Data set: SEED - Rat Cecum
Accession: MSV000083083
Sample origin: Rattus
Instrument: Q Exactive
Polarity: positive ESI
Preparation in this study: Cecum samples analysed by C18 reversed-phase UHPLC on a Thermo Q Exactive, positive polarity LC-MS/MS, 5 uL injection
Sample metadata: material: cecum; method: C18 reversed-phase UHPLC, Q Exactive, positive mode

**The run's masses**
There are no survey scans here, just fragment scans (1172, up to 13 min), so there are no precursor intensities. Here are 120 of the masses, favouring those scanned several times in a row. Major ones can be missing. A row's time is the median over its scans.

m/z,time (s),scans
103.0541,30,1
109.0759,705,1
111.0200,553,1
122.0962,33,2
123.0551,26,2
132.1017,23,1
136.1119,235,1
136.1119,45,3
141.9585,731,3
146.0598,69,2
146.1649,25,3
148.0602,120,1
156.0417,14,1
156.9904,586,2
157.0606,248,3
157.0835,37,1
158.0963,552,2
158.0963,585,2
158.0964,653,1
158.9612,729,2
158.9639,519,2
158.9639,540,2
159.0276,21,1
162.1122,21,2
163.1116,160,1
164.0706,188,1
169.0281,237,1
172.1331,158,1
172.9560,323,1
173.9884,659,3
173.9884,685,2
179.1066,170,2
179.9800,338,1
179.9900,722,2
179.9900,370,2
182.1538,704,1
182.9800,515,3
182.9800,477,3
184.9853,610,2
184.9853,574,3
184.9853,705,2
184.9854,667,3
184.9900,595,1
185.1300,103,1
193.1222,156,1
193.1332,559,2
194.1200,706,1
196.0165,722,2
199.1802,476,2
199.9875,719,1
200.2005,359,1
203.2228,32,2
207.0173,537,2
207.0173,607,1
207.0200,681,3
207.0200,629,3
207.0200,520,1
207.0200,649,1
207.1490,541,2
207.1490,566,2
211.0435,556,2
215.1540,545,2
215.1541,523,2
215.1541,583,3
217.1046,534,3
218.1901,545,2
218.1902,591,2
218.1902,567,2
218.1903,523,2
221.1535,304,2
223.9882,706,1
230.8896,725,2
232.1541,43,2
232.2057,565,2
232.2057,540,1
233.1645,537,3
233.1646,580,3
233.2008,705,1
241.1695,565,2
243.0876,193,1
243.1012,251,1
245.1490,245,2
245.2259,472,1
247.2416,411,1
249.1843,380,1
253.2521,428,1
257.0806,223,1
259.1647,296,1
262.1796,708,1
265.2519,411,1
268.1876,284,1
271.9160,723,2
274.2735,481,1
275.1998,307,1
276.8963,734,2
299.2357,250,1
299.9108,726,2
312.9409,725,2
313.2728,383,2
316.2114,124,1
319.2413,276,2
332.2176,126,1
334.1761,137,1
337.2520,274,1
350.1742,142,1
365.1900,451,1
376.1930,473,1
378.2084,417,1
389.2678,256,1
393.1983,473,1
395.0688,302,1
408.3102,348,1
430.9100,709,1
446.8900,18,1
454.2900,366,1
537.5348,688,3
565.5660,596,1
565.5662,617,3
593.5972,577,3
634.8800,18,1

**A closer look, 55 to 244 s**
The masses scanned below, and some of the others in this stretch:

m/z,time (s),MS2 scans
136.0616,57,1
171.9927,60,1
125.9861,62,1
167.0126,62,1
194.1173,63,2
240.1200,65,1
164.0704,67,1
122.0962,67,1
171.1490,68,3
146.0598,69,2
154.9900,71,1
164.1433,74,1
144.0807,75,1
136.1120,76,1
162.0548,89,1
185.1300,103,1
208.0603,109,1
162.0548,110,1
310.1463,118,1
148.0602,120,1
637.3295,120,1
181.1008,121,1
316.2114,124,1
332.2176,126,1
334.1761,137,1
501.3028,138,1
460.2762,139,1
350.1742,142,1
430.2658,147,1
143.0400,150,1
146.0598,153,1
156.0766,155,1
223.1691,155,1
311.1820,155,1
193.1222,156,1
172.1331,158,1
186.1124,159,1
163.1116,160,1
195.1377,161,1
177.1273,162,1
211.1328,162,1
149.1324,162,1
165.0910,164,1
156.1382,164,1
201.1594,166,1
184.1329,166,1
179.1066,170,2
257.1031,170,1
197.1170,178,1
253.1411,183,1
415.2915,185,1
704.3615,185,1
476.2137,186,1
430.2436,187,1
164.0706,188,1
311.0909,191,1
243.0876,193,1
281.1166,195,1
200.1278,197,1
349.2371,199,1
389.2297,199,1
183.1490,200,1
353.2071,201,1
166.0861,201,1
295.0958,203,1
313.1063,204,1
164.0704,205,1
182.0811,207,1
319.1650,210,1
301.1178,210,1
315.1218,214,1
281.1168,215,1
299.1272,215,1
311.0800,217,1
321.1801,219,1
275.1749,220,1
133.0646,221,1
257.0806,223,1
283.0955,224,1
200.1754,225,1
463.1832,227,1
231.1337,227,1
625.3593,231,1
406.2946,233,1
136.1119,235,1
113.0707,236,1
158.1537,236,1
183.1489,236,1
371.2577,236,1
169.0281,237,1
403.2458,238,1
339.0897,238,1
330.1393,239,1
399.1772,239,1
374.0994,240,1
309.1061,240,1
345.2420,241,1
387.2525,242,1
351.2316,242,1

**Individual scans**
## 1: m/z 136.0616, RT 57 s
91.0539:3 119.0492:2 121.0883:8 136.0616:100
Ion formula probably C5H6N5+. This scan alone may not settle the call.

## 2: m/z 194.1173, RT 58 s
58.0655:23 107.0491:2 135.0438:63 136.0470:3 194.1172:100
Tentatively (4-carboxyphenyl)methyl-trimethylazanium, C[N+](C)(C)Cc1ccc(C(=O)O)cc1 (C11H16NO2, [M]+).
Structure candidates for C11H16NO2 [M]+, most likely first:
0.58 (4-carboxyphenyl)methyl-trimethylazanium, C[N+](C)(C)Cc1ccc(C(=O)O)cc1
0.06 (3-carboxyphenyl)methyl-trimethylazanium, C[N+](C)(C)Cc1cccc(C(=O)O)c1
0.36 not listed
Annotated peaks:
58.0655 C3H8N+
135.0438 C8H7O2+
194.1172 C11H16NO2+ precursor

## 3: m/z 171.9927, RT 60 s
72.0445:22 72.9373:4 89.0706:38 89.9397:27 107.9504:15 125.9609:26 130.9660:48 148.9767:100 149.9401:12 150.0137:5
Likely inorganic or metal-containing ion.

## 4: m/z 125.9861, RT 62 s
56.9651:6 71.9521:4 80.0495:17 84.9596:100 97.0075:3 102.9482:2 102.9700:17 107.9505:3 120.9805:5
Likely calcium adduct ion: CaC3H4NO2+.

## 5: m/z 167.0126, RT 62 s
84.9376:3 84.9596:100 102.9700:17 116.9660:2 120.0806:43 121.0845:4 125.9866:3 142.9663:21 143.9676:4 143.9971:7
Likely calcium adduct ion: CaC5H7N2O2+.

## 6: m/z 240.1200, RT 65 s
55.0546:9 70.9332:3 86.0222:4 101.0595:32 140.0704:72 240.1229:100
Likely formula C12H17NO4 ([M+H]+, ion C12H18NO4+).
Annotated peaks:
55.0546 C4H7+
101.0595 C5H9O2+
140.0704 C7H10NO2+
240.1229 C12H18NO4+ precursor

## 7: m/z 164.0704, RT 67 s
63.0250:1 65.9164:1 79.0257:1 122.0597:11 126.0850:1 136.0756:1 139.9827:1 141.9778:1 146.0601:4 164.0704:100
Likely formula C9H9NO2 ([M+H]+, ion C9H10NO2+).
Structure candidates for C9H9NO2 [M+H]+, most likely first:
0.07 7-Hydroxy-3,4-dihydrocarbostyril, O=C1CCc2ccc(O)cc2N1
0.03 O=C1CCc2cc(O)ccc2N1
0.03 O=C1CCc2cccc(O)c2N1
0.87 not listed
Annotated peaks:
122.0597 C7H8NO+
136.0756 C8H10NO+
146.0601 C9H8NO+
164.0704 C9H10NO2+ precursor

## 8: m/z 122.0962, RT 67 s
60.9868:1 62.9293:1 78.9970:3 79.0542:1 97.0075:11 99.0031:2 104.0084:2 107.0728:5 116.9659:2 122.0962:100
Ion formula probably C8H12N+.

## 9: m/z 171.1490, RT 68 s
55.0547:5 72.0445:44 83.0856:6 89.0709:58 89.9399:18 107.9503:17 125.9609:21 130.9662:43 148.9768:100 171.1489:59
Ion formula probably C9H19N2O+. Some main peaks are unassigned, so the spectrum may be mixed.

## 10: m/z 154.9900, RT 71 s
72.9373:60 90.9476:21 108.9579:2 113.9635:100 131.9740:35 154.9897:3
Likely inorganic or metal-containing ion.

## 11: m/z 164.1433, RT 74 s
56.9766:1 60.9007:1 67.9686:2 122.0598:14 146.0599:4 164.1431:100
Ion formula probably C11H18N+. This scan alone may not settle the call.

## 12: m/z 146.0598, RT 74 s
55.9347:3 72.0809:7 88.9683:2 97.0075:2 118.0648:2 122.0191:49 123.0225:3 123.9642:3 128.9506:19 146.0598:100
The ion is C9H8NO+. This scan alone may not settle the call.

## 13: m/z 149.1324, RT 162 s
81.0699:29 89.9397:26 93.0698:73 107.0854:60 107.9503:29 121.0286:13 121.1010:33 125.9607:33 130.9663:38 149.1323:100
The ion is C11H17+.
Structure candidates for C11H18O [M+H-H2O]+, most likely first:
0.17 2,4-Undecadienal, CCCCCCC=CC=CC=O
0.05 undeca-1,5,7-trien-4-ol, C=CCC(O)C=CC=CCCC
0.04 Nopol, CC1(C)C2CC=C(CCO)C1C2
0.74 not listed
Annotated peaks:
81.0699 C6H9+
93.0698 C7H9+
107.0854 C8H11+
121.1010 C9H13+
149.1323 C11H17+ precursor

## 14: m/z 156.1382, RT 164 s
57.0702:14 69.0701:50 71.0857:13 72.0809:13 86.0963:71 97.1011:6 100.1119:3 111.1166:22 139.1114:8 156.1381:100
The ion is C9H18NO+.
Annotated peaks:
57.0702 C4H9+
69.0701 C5H9+
71.0857 C5H11+
72.0809 C4H10N+
86.0963 C5H12N+
97.1011 C7H13+
100.1119 C6H14N+
111.1166 C8H15+
139.1114 C9H15O+
156.1381 C9H18NO+ precursor

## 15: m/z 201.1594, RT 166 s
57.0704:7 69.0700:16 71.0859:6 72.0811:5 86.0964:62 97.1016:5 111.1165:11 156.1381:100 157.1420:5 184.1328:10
The ion is C10H21N2O2+.
Annotated peaks:
57.0704 C4H9+
69.0700 C5H9+
71.0859 C5H11+
72.0811 C4H10N+
86.0964 C5H12N+
97.1016 C7H13+
111.1165 C8H15+
156.1381 C9H18NO+
184.1328 C10H18NO2+

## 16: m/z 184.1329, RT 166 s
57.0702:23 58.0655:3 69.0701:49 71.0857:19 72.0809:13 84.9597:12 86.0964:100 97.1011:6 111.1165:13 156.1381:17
The ion is C10H18NO2+.
Annotated peaks:
57.0702 C4H9+
69.0701 C5H9+
71.0857 C5H11+
72.0809 C4H10N+
86.0964 C5H12N+
97.1011 C7H13+
111.1165 C8H15+
156.1381 C9H18NO+

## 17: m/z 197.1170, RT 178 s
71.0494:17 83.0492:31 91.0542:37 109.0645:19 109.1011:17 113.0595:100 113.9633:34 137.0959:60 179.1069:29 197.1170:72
The ion is C11H17O3+.
Annotated peaks:
71.0494 C4H7O+
83.0492 C5H7O+
91.0542 C7H7+
109.0645 C7H9O+
109.1011 C8H13+
113.0595 C6H9O2+
137.0959 C9H13O+
179.1069 C11H15O2+
197.1170 C11H17O3+ precursor

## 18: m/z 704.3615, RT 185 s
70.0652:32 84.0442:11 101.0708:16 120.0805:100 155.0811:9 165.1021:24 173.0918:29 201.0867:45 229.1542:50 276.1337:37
Likely formula C33H49N7O10 ([M+H]+, ion C33H50N7O10+). Class: Polypeptides.
Annotated peaks:
70.0652 C4H8N+
84.0442 C4H6NO+
101.0708 C4H9N2O+
120.0805 C8H10N+
155.0811 C7H11N2O2+
165.1021 C9H13N2O+
173.0918 C7H13N2O3+
201.0867 C8H13N2O4+
229.1542 C11H21N2O3+
276.1337 C14H18N3O3+

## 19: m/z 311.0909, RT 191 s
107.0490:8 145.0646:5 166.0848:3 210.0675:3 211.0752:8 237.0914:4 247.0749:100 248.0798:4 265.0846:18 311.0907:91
The ion is C18H15O5+.
Annotated peaks:
107.0490 C7H7O+
145.0646 C10H9O+
211.0752 C14H11O2+
247.0749 C17H11O2+
265.0846 C17H13O3+
311.0907 C18H15O5+ precursor

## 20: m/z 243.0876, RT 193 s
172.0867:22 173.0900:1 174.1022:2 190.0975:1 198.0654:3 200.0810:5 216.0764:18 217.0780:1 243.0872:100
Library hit: lumichrome; C12H10N4O2; [M+H]+; Cc1cc2nc3nc(O)nc(O)c3nc2cc1C. (Pteridines and derivatives).
Annotated peaks:
172.0867 C10H10N3+
198.0654 C11H8N3O+
200.0810 C11H10N3O+
216.0764 C11H10N3O2+
243.0872 C12H11N4O2+ precursor

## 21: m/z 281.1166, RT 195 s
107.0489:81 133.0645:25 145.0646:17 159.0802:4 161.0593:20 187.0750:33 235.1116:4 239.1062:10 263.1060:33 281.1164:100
The ion is C18H17O3+.
Annotated peaks:
107.0489 C7H7O+
133.0645 C9H9O+
145.0646 C10H9O+
159.0802 C11H11O+
161.0593 C10H9O2+
187.0750 C12H11O2+
235.1116 C17H15O+
239.1062 C16H15O2+
263.1060 C18H15O2+
281.1164 C18H17O3+ precursor

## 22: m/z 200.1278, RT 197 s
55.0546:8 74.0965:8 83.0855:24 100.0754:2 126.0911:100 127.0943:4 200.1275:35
The ion is C10H18NO3+.
Annotated peaks:
55.0546 C4H7+
74.0965 C4H12N+
83.0855 C6H11+
126.0911 C7H12NO+
200.1275 C10H18NO3+ precursor

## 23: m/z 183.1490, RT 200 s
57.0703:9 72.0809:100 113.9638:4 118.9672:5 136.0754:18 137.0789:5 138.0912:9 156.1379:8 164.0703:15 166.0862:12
The ion is C10H19N2O+.
Annotated peaks:
57.0703 C4H9+
72.0809 C4H10N+
138.0912 C8H12NO+
156.1379 C9H18NO+

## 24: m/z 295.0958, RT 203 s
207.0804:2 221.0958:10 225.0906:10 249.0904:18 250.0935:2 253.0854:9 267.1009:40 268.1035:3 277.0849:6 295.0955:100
The ion is C18H15O4+.
Annotated peaks:
207.0804 C15H11O+
221.0958 C16H13O+
225.0906 C15H13O2+
249.0904 C17H13O2+
253.0854 C16H13O3+
267.1009 C17H15O3+
277.0849 C18H13O3+
295.0955 C18H15O4+ precursor

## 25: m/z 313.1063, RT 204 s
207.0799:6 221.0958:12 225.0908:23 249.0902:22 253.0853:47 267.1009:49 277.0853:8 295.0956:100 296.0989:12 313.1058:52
Likely formula C18H16O5 ([M+H]+, ion C18H17O5+).
Annotated peaks:
207.0799 C15H11O+
221.0958 C16H13O+
225.0908 C15H13O2+
249.0902 C17H13O2+
253.0853 C16H13O3+
267.1009 C17H15O3+
277.0853 C18H13O3+
295.0956 C18H15O4+
313.1058 C18H17O5+ precursor

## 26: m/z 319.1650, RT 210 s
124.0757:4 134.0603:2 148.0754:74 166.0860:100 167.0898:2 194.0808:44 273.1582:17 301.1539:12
Likely formula C17H22N2O4 ([M+H]+, ion C17H23N2O4+).
Annotated peaks:
148.0754 C9H10NO+
166.0860 C9H12NO2+
194.0808 C10H12NO3+
301.1539 C17H21N2O3+

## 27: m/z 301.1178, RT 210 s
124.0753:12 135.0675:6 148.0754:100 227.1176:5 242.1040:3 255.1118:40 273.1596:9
Likely formula C16H16N2O4 ([M+H]+, ion C16H17N2O4+).
Annotated peaks:
124.0753 C7H10NO+
148.0754 C9H10NO+
227.1176 C14H15N2O+
255.1118 C15H15N2O2+

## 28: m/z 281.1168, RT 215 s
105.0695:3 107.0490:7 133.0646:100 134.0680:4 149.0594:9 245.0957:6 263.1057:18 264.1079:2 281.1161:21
The ion is C18H17O3+. Class: Furanoid lignans.
Annotated peaks:
107.0490 C7H7O+
133.0646 C9H9O+
149.0594 C9H9O2+
245.0957 C18H13O+
263.1057 C18H15O2+
281.1161 C18H17O3+ precursor

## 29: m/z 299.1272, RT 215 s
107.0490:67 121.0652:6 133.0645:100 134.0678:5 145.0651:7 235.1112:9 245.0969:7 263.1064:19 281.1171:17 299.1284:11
[M+H]+, C18H18O4, c1c(O)cccc1CC1C(=O)OCC1Cc1cccc(O)c1, Enterolactone [level 2] Isomers are not excluded. (Lignans, neolignans and related compounds > Furanoid lignans).
Annotated peaks:
107.0490 C7H7O+
121.0652 C8H9O+
133.0645 C9H9O+
145.0651 C10H9O+
235.1112 C17H15O+
263.1064 C18H15O2+
281.1171 C18H17O3+
299.1284 C18H19O4+ precursor

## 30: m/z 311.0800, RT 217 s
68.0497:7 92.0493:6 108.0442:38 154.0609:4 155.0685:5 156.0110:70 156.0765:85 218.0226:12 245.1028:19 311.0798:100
Sulfadimethoxine, C12H14N4O4S, [M+H]+, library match (level 2). SMILES COc1cc(NS(=O)(=O)c2ccc(N)cc2)nc(OC)n1 The spectrum does not separate it from Sulfadoxine (COc1ncnc(NS(=O)(=O)c2ccc(N)cc2)c1OC).
Annotated peaks:
92.0493 C6H6N+
108.0442 C6H6NO+
154.0609 C6H8N3O2+
156.0110 C6H6NO2S+
156.0765 C6H10N3O2+
218.0226 C6H8N3O4S+
245.1028 C12H13N4O2+
311.0798 C12H15N4O4S+ precursor

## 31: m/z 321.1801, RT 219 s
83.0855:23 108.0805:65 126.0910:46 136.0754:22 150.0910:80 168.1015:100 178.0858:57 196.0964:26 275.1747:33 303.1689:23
Likely formula C17H24N2O4 ([M+H]+, ion C17H25N2O4+).
Annotated peaks:
83.0855 C6H11+
108.0805 C7H10N+
126.0910 C7H12NO+
136.0754 C8H10NO+
150.0910 C9H12NO+
168.1015 C9H14NO2+
178.0858 C10H12NO2+
196.0964 C10H14NO3+
275.1747 C16H23N2O2+
303.1689 C17H23N2O3+

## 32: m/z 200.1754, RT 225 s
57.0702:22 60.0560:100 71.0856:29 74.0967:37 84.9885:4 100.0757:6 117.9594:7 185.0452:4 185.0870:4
Likely formula C10H21N3O ([M+H]+, ion C10H22N3O+).
Structure candidates for C10H21N3O [M+H]+, most likely first:
0.10 N-(diaminomethylidene)nonanamide, CCCCCCCCC(=O)N=C(N)N (in silico)
0.90 not listed
Annotated peaks:
57.0702 C4H9+
71.0856 C5H11+
74.0967 C4H12N+
100.0757 C5H10NO+

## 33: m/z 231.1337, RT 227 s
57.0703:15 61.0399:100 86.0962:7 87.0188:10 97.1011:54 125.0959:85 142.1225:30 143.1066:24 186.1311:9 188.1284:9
Likely formula C10H18N2O4 ([M+H]+, ion C10H19N2O4+).
Annotated peaks:
57.0703 C4H9+
86.0962 C5H12N+
87.0188 C2H3N2O2+
97.1011 C7H13+
125.0959 C8H13O+
142.1225 C8H16NO+
143.1066 C8H15O2+
188.1284 C9H18NO3+

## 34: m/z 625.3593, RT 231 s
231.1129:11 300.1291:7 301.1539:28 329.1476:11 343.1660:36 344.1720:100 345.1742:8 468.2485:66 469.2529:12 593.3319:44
Likely formula C34H48N4O7 ([M+H]+, ion C34H49N4O7+). Class: Tetrapyrroles and derivatives.
Annotated peaks:
231.1129 C13H15N2O2+
301.1539 C17H21N2O3+
329.1476 C15H23NO7+•
343.1660 C19H23N2O4+
344.1720 C19H24N2O4+•
468.2485 C26H34N3O5+
593.3319 C33H45N4O6+

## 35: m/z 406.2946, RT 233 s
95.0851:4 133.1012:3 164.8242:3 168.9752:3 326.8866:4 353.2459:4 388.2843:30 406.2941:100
Likely formula C24H39NO4 ([M+H]+, ion C24H40NO4+).
Structure candidates for C24H39NO4 [M+H]+, most likely first:
0.14 CC(CCC(=O)O)C1CCC2C3NC(=O)CC4CC(O)CCC4(C)C3CCC12C
0.10 CC(CCC(=O)O)C1CCC2C3C(=NO)CC4CC(O)CCC4(C)C3CCC12C
0.04 CC(CCC(=O)O)C1CCC2C3CCC4CC(O)CCC4(C)C3CC(=O)NC12C
0.72 not listed
Annotated peaks:
95.0851 C7H11+
133.1012 C10H13+
353.2459 C24H33O2+
388.2843 C24H38NO3+
406.2941 C24H40NO4+ precursor

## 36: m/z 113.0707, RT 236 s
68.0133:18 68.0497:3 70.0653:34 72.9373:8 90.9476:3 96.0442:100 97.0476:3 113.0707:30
The ion is C5H9N2O+.
Annotated peaks:
68.0133 C3H2NO+
70.0653 C4H8N+
96.0442 C5H6NO+
113.0707 C5H9N2O+ precursor

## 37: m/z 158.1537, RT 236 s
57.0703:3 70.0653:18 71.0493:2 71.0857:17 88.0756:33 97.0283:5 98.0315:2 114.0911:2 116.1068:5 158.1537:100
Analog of Valnoctamide (CCC(C)C(CC)C(N)=O); mass difference +14.0157, +CH2. Ion C9H20NO+, neutral C9H19NO. Likely change: one more CH2 (methylated form or homolog). Treat the relationship as a lead only.
Annotated peaks:
57.0703 C4H9+
70.0653 C4H8N+
71.0493 C4H7O+
71.0857 C5H11+
88.0756 C4H10NO+
114.0911 C6H12NO+
116.1068 C6H14NO+
158.1537 C9H20NO+ precursor

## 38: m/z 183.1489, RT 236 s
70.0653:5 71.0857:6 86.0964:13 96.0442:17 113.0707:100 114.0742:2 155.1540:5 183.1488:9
The ion is C10H19N2O+.
Annotated peaks:
70.0653 C4H8N+
71.0857 C5H11+
86.0964 C5H12N+
96.0442 C5H6NO+
113.0707 C5H9N2O+
155.1540 C9H19N2+
183.1488 C10H19N2O+ precursor

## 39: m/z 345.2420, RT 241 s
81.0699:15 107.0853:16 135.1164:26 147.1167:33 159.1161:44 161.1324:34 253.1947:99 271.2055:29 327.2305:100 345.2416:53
The ion is C22H33O3+.
Structure candidates, most likely first:
0.17 Dinorhyocholic acid, CC(C(=O)O)C1CCC2C3C(O)C(O)C4CC(O)CCC4(C)C3CCC12C as [M+H-2H2O]+
0.09 CC1C(=O)OC2CC3C4CCC5CC6OC6CC5(C)C4CCC3(C)C21 as [M+H]+
0.07 CC1C(=O)OC2CC3C4CCC5CC(O)C(O)CC5(C)C4CCC3(C)C21 as [M+H-H2O]+
0.04 CC(C(=O)O)C1CCC2C3CC(=O)C45CC4CCC5(C)C3CCC12C as [M+H]+
0.04 CC1C(=O)OC2CC3C4CCC5CC(=O)CCC5(C)C4CCC3(C)C21 as [M+H]+
0.59 not listed
Annotated peaks:
81.0699 C6H9+
107.0853 C8H11+
135.1164 C10H15+
147.1167 C11H15+
159.1161 C12H15+
161.1324 C12H17+
253.1947 C19H25+
271.2055 C19H27O+
327.2305 C22H31O2+
345.2416 C22H33O3+ precursor

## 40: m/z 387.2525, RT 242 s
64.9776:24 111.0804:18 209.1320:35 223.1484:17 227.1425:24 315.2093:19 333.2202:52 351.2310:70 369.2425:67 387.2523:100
The ion is C24H35O4+. Class: Steroids and steroid derivatives.
Annotated peaks:
111.0804 C7H11O+
209.1320 C16H17+
223.1484 C17H19+
227.1425 C16H19O+
315.2093 C24H27+
333.2202 C24H29O+
351.2310 C24H31O2+
369.2425 C24H33O3+
387.2523 C24H35O4+ precursor

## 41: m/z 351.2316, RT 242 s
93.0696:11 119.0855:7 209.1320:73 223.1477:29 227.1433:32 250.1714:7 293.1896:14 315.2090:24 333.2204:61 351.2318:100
Ion formula probably C24H31O2+.
Annotated peaks:
93.0696 C7H9+
119.0855 C9H11+
209.1320 C16H17+
223.1477 C17H19+
227.1433 C16H19O+
293.1896 C21H25O+
333.2204 C24H29O+
351.2318 C24H31O2+ precursor

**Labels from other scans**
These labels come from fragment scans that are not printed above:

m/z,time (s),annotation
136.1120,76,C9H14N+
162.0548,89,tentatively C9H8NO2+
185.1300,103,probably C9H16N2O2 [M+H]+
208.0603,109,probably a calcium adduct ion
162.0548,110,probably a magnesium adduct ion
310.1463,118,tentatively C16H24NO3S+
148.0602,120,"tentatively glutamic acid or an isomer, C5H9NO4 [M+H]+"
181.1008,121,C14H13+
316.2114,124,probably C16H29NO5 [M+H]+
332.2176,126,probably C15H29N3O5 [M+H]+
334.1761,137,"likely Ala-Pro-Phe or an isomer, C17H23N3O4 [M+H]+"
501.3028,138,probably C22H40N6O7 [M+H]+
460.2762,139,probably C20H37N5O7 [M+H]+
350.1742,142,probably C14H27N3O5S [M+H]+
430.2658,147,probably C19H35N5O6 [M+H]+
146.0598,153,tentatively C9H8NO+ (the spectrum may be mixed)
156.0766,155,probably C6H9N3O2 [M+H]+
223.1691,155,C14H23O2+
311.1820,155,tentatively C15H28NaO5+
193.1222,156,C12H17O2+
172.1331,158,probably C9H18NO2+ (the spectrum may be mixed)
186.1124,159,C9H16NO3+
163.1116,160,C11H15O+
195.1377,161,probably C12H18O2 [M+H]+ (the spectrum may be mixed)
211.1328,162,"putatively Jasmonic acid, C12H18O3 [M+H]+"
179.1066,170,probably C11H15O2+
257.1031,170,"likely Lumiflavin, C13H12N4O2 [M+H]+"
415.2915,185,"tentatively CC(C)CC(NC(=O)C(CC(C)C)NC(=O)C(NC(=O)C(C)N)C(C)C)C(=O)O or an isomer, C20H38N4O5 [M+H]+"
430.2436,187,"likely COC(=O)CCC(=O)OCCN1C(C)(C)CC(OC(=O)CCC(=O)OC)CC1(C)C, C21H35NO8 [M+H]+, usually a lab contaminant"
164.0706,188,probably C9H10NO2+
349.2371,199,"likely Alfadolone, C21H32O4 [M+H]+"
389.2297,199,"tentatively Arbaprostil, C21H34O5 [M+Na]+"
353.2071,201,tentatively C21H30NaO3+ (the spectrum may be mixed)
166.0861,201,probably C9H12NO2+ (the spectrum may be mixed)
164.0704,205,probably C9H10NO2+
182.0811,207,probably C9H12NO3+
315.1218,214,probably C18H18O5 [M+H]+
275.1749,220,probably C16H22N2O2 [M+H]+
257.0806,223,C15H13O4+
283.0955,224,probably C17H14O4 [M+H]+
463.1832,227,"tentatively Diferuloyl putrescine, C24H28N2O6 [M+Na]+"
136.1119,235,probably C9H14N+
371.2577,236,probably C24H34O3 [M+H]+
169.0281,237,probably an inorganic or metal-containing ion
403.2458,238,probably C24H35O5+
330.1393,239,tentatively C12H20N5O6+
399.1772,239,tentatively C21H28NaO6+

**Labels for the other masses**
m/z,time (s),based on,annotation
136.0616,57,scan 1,tentatively C5H6N5+
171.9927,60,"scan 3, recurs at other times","probably an inorganic or metal-containing ion (perhaps background, or a peak's tail)"
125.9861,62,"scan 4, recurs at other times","probably a calcium adduct ion (perhaps background, or a peak's tail)"
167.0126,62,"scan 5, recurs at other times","probably a calcium adduct ion (perhaps background, or a peak's tail)"
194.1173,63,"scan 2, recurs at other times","tentatively (4-carboxyphenyl)methyl-trimethylazanium, C11H16NO2 [M]+, usually a lab contaminant (perhaps background, or a peak's tail)"
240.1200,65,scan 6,probably C12H17NO4 [M+H]+
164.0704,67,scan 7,probably C9H9NO2 [M+H]+
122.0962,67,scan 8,tentatively C8H12N+
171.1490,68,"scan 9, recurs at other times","tentatively C9H19N2O+ (the spectrum may be mixed) (perhaps background, or a peak's tail)"
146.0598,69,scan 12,probably C9H8NO+
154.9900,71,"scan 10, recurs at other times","probably an inorganic or metal-containing ion (perhaps background, or a peak's tail)"
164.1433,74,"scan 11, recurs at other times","tentatively C11H18N+ (perhaps background, or a peak's tail)"
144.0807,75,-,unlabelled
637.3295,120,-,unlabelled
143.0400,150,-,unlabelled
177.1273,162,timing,probably [M+H-H2O]+ of the molecule that gives 195.1377 (C12H18O2)
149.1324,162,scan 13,C11H17+
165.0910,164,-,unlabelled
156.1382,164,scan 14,C9H18NO+
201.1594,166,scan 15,C10H21N2O2+
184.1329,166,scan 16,C10H18NO2+
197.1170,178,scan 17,C11H17O3+
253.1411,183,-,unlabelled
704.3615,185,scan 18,probably C33H49N7O10 [M+H]+
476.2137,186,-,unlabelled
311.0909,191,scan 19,C18H15O5+
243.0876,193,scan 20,"putatively lumichrome, C12H10N4O2 [M+H]+"
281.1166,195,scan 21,C18H17O3+
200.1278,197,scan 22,C10H18NO3+
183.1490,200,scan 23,C10H19N2O+
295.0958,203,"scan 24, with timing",probably [M+H-H2O]+ of the molecule that gives 313.1063 (C18H16O5)
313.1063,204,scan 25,probably C18H16O5 [M+H]+
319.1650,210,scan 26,probably C17H22N2O4 [M+H]+
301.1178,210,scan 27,probably C16H16N2O4 [M+H]+
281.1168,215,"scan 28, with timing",probably [M+H-H2O]+ of the molecule that gives 299.1272 (putatively Enterolactone)
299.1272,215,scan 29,"putatively Enterolactone, C18H18O4 [M+H]+"
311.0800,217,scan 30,"putatively Sulfadimethoxine or an isomer, C12H14N4O4S [M+H]+, often an added standard"
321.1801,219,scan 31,probably C17H24N2O4 [M+H]+
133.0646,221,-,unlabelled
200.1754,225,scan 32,probably C10H21N3O [M+H]+
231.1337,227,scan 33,probably C10H18N2O4 [M+H]+
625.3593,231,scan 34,probably C34H48N4O7 [M+H]+
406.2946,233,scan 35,probably C24H39NO4 [M+H]+
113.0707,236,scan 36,C5H9N2O+
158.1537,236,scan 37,C9H20NO+
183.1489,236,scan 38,C10H19N2O+
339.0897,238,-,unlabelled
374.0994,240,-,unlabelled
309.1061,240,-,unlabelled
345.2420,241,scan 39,C22H33O3+
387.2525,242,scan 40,C24H35O4+
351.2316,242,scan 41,tentatively C24H31O2+

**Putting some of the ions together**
- At 161 s, 2 masses probably come from one molecule, C12H18O2: 195.1377 [M+H]+ and 177.1273 [M+H-H2O]+.
- At 204 s, 2 masses probably come from one molecule, C18H16O5: 313.1063 [M+H]+ and 295.0958 [M+H-H2O]+.
- At 215 s, 2 masses probably come from one molecule, putatively Enterolactone (C18H18O4): 299.1272 [M+H]+ and 281.1168 [M+H-H2O]+.